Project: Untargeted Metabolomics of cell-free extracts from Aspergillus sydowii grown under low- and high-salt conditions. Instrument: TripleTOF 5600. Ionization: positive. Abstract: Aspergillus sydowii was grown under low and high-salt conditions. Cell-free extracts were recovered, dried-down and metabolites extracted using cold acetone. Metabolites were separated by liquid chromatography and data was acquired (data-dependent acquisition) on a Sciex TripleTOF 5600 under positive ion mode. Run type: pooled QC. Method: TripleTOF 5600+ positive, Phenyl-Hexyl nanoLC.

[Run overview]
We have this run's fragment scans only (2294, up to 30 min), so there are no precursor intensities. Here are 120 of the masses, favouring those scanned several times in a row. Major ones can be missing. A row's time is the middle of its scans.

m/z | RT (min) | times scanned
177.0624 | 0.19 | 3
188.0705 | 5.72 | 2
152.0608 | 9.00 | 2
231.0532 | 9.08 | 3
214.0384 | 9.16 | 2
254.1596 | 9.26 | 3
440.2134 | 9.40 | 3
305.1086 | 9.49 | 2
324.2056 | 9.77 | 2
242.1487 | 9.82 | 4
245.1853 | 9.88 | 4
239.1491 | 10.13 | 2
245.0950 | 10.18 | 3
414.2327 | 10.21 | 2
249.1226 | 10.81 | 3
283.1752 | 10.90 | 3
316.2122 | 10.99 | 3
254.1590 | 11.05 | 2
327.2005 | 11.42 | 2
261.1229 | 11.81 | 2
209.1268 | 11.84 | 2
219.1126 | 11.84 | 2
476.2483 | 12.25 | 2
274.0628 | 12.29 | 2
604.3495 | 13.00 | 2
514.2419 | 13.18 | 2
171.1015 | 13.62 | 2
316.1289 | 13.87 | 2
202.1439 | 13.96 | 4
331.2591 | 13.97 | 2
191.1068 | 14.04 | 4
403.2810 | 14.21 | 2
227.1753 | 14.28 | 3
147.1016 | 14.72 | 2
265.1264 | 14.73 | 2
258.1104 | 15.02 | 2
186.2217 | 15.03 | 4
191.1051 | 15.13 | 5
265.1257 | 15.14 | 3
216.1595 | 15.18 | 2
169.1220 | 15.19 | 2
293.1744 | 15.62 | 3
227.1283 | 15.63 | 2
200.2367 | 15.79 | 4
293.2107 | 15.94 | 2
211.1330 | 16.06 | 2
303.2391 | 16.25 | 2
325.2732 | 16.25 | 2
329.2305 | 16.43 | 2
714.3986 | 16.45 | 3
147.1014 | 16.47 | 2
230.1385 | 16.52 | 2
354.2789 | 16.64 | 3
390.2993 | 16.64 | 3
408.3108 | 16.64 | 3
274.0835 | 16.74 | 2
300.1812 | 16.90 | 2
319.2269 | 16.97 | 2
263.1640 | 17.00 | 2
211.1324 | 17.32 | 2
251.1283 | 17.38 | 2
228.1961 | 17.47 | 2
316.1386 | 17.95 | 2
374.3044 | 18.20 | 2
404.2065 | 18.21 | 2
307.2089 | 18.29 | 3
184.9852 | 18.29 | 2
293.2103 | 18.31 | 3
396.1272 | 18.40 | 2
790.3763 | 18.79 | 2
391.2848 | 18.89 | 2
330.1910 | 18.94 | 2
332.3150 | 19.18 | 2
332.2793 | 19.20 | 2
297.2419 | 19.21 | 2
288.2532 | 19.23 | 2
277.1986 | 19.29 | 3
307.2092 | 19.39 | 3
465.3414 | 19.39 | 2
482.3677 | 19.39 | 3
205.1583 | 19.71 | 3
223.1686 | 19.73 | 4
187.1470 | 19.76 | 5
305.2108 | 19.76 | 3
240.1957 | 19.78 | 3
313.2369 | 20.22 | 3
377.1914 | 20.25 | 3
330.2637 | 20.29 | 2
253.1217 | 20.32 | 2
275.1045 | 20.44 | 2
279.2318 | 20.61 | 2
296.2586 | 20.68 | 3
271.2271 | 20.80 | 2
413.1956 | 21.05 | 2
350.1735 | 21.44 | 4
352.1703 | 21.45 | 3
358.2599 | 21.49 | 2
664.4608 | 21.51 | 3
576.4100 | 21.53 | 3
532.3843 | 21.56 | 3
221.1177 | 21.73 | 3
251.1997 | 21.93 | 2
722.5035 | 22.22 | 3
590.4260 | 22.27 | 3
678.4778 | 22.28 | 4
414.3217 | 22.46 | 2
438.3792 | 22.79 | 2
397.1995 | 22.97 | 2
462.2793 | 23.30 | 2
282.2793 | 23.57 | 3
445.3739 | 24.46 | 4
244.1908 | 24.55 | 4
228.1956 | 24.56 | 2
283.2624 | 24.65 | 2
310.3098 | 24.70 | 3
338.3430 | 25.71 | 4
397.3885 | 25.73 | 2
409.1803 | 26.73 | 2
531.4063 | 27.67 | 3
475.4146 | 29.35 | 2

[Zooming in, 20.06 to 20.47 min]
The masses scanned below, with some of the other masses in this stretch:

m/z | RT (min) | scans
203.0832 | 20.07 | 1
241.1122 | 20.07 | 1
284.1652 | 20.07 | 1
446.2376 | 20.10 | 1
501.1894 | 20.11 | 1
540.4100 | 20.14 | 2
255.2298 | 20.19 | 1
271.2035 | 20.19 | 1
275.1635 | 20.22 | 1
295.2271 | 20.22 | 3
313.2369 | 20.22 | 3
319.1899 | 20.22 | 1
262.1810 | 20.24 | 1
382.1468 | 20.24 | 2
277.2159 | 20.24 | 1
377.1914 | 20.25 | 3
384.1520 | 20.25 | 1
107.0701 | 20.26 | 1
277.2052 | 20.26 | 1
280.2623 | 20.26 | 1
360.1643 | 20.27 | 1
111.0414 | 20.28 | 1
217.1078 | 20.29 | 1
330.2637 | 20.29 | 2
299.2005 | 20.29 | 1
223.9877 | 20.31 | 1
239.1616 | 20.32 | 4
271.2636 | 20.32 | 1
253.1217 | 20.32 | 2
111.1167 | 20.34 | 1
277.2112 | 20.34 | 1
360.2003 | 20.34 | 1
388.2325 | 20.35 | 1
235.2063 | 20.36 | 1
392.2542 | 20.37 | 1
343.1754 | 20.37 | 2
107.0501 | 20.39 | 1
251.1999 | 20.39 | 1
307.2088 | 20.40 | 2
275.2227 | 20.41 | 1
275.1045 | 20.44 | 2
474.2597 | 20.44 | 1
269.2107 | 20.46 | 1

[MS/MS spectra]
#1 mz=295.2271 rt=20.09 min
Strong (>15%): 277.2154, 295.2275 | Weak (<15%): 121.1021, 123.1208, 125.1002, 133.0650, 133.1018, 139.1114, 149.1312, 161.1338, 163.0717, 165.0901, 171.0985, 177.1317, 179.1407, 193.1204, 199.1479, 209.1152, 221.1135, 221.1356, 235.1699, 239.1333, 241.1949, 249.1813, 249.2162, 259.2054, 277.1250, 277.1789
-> Ion formula C18H31O3+; adduct and structure open. Estimated probability 1.00.
Peaks: 295.2275 C18H31O3+ precursor; 277.2154 C18H29O2+ (loss of H2O); 259.2054 C18H27O+ (loss of 2 H2O); 235.1699 C15H23O2+ (loss of C3H8O); 165.0901 C10H13O2+; 139.1114 C9H15O+; 133.0650 C9H9O+

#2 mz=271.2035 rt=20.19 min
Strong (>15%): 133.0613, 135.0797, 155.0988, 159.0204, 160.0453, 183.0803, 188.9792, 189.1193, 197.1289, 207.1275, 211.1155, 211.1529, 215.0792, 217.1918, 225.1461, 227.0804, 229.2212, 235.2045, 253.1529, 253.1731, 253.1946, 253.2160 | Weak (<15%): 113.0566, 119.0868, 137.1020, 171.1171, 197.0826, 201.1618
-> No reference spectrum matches. Formula: undetermined. Mass differences fit H2O to 253.1946. Fragments with one fitting formula: 119.0868 C9H11+.

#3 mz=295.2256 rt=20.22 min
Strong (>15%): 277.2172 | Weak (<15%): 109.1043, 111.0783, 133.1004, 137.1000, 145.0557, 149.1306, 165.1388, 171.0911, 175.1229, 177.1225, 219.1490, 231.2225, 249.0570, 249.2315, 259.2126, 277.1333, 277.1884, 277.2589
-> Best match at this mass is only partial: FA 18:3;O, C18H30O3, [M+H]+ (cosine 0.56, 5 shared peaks). Tentative formulas, best first: C18H31O3+, score 0.76. If right, neutral C18H30O3, [M+H]+. Mass differences fit H2O to 277.2172.

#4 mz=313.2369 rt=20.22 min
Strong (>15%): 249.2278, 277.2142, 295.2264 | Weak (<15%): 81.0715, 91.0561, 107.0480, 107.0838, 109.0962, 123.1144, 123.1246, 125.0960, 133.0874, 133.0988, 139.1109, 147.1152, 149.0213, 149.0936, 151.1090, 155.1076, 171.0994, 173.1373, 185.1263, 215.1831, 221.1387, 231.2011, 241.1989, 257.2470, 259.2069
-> Ion formula C18H33O4+; adduct and structure open. This scan alone may not settle the call.

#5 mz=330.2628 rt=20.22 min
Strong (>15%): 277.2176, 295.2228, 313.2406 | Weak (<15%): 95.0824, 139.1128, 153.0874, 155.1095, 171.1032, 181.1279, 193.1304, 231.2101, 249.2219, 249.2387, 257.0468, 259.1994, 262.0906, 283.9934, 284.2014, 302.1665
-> Ion formula C18H36NO4+; adduct and structure open. This ion alone may not settle the call.

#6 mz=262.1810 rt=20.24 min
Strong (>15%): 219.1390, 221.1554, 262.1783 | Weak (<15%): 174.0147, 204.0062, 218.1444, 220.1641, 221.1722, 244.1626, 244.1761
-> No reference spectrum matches. Tentative formulas, best first: C16H24NO2+, score 0.67. If right, neutral C16H23NO2, [M+H]+. Assuming C16H24NO2+: peaks explained: 221.1554 C14H21O2+, 219.1390 C14H19O2+.

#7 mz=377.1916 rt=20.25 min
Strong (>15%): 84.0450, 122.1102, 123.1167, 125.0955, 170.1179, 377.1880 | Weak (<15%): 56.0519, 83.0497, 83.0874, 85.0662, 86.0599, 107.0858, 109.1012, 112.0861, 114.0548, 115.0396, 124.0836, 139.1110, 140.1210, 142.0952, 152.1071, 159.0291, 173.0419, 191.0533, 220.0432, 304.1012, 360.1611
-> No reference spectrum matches. Tentative formulas, best first: C16H29N2O8+, score 0.21. Fragments with one fitting formula: 123.1167 C9H15+, 115.0396 C5H7O3+, 114.0548 C5H8NO2+, 86.0599 C4H8NO+, 84.0450 C4H6NO+. Often a marker: 84.0450 (glutamate or glutamine fragment); isomers are possible.

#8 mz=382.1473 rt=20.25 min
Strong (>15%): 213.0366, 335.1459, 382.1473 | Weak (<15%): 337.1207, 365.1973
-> Ion formula probably C16H25NNaO8+. Estimated probability 0.64.
Peaks: 382.1473 C16H25NNaO8+ precursor; 213.0366 C7H10NaO6+

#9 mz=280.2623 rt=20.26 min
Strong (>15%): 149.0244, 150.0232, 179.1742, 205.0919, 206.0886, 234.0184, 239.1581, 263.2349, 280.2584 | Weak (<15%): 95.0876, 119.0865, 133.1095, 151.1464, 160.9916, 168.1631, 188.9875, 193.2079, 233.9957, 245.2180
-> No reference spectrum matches. Formula: undetermined. Mass differences fit NH3 to 263.2349.

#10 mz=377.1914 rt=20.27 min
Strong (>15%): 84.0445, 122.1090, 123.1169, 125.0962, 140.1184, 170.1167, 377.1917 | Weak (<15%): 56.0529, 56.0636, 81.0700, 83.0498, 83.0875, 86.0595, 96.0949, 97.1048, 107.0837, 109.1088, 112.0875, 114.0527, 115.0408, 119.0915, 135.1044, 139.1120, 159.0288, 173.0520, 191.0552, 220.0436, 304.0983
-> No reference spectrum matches. Formula: undetermined. Fragments with one fitting formula: 123.1169 C9H15+, 86.0595 C4H8NO+, 84.0445 C4H6NO+, 83.0498 C5H7O+. Often a marker: 84.0445 (glutamate or glutamine fragment); isomers are possible.

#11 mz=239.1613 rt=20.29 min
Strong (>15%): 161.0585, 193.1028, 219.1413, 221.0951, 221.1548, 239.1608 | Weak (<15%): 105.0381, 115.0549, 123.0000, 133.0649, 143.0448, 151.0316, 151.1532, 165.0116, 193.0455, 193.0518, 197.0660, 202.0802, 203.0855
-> Ion formula C12H24NaO3+; adduct and structure open. This ion alone may not settle the call.

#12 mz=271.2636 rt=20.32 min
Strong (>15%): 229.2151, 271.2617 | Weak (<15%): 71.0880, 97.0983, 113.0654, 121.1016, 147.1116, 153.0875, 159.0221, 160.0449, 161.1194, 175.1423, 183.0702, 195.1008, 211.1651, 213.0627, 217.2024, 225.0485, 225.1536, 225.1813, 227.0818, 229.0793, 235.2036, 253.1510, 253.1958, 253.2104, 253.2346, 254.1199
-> Ion formula probably C17H35O2+.

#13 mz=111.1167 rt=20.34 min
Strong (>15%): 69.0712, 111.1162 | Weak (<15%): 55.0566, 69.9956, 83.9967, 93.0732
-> Ion formula C8H15+; adduct and structure open. This scan alone may not settle the call.

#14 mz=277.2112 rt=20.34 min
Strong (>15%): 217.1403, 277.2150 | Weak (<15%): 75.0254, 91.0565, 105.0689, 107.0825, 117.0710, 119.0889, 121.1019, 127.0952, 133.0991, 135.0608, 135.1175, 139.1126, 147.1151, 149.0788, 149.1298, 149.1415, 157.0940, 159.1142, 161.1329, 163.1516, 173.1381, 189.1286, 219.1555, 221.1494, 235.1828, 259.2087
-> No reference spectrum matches. Formula: undetermined.

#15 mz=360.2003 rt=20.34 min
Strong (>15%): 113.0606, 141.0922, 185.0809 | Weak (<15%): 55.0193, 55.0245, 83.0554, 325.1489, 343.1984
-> Likely formula C17H26O7 ([M+NH4]+, ion C17H30NO7+). Estimated probability 0.96.
Peaks: 185.0809 C9H13O4+; 141.0922 C8H13O2+; 113.0606 C6H9O2+

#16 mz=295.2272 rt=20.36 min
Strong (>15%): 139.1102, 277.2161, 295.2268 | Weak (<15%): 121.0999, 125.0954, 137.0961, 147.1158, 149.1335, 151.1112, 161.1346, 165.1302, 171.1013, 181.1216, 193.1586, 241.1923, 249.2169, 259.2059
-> Ion formula C18H31O3+; adduct and structure open. Estimated probability 1.00.
Peaks: 295.2268 C18H31O3+ precursor; 277.2161 C18H29O2+ (loss of H2O); 259.2059 C18H27O+ (loss of 2 H2O); 181.1216 C11H17O2+; 171.1013 C9H15O3+

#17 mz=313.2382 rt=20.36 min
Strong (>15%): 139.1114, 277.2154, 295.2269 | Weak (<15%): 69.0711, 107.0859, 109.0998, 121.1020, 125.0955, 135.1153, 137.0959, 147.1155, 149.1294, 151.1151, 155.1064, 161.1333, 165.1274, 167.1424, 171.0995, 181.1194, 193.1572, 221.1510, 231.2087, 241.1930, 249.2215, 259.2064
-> Ion formula C18H33O4+; adduct and structure open. This ion alone may not settle the call. Estimated probability 0.96.
Peaks: 295.2269 C18H31O3+ (loss of H2O); 277.2154 C18H29O2+ (loss of 2 H2O); 259.2064 C18H27O+ (loss of 3 H2O); 249.2215 C17H29O+ (loss of CH2O2 + H2O); 139.1114 C9H15O+

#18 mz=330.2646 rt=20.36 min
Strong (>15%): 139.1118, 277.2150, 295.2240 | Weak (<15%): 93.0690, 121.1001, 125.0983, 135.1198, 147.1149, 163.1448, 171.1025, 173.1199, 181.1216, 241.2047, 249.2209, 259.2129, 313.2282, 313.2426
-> Likely formula C18H32O4 ([M+NH4]+, ion C18H36NO4+).

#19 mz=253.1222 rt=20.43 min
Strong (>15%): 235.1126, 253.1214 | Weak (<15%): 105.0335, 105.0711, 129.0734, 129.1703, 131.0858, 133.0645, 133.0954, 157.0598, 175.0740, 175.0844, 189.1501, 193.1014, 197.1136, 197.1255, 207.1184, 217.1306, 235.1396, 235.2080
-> Likely formula C17H16O2 ([M+H]+, ion C17H17O2+). Estimated probability 0.99.
Peaks: 253.1214 C17H17O2+ precursor; 235.1126 C17H15O+ (loss of H2O); 207.1184 C16H15+ (loss of CH2O2); 193.1014 C15H13+ (loss of C2H4O2); 133.0645 C9H9O+; 131.0858 C10H11+; 105.0335 C7H5O+
Possible structures for C17H16O2 [M+H]+ (probability): 2-methyl-1,4-diphenylbutane-1,4-dione, CC(CC(=O)c1ccccc1)C(=O)c1ccccc1 (0.08); 1,5-diphenylpentane-1,5-dione, O=C(CCCC(=O)c1ccccc1)c1ccccc1 (0.04); other (0.88)

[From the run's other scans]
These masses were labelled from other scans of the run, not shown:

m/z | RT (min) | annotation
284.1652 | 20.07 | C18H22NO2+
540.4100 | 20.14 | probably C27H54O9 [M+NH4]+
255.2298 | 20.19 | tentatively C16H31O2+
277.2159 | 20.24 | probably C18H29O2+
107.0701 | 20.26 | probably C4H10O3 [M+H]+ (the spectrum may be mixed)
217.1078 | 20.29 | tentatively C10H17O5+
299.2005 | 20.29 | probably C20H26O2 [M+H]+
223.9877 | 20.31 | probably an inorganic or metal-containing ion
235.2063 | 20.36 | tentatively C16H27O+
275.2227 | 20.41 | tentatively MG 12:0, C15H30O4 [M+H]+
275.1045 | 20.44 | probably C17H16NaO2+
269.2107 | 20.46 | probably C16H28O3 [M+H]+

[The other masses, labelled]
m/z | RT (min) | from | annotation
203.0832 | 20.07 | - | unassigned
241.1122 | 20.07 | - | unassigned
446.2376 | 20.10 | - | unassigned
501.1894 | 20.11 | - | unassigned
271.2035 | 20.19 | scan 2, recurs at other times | unassigned (perhaps background, or a peak's tail)
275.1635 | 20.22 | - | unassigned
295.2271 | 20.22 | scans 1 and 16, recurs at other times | C18H31O3+ (perhaps background, or a peak's tail)
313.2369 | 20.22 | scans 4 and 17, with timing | probably [M+H]+ of the molecule that gives 330.2637 (C18H32O4)
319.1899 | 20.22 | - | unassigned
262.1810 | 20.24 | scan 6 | unassigned
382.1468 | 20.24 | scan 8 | tentatively C16H25NNaO8+
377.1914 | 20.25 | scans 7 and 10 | unassigned
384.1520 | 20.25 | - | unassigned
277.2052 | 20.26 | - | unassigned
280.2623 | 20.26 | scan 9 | unassigned
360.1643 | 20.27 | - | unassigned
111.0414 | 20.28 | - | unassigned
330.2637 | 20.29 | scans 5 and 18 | probably C18H32O4 [M+NH4]+
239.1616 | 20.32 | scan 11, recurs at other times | probably C12H24NaO3+ (perhaps background, or a peak's tail)
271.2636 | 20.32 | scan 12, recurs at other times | tentatively C17H35O2+ (perhaps background, or a peak's tail)
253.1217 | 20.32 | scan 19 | probably C17H16O2 [M+H]+
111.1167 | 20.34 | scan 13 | probably C8H15+
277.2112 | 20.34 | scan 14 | unassigned
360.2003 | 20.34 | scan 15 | probably C17H26O7 [M+NH4]+
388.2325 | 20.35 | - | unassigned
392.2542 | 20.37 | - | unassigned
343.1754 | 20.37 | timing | probably [M+H]+ of the molecule that gives 360.2003 (C17H26O7)
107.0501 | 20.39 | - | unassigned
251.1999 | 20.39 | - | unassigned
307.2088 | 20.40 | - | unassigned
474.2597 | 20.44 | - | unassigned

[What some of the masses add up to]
- At 20.29 min, 2 masses probably come from one molecule, C18H32O4: 330.2637 [M+NH4]+ and 313.2369 [M+H]+.
- At 20.34 min, 2 masses probably come from one molecule, C17H26O7: 360.2003 [M+NH4]+ and 343.1754 [M+H]+.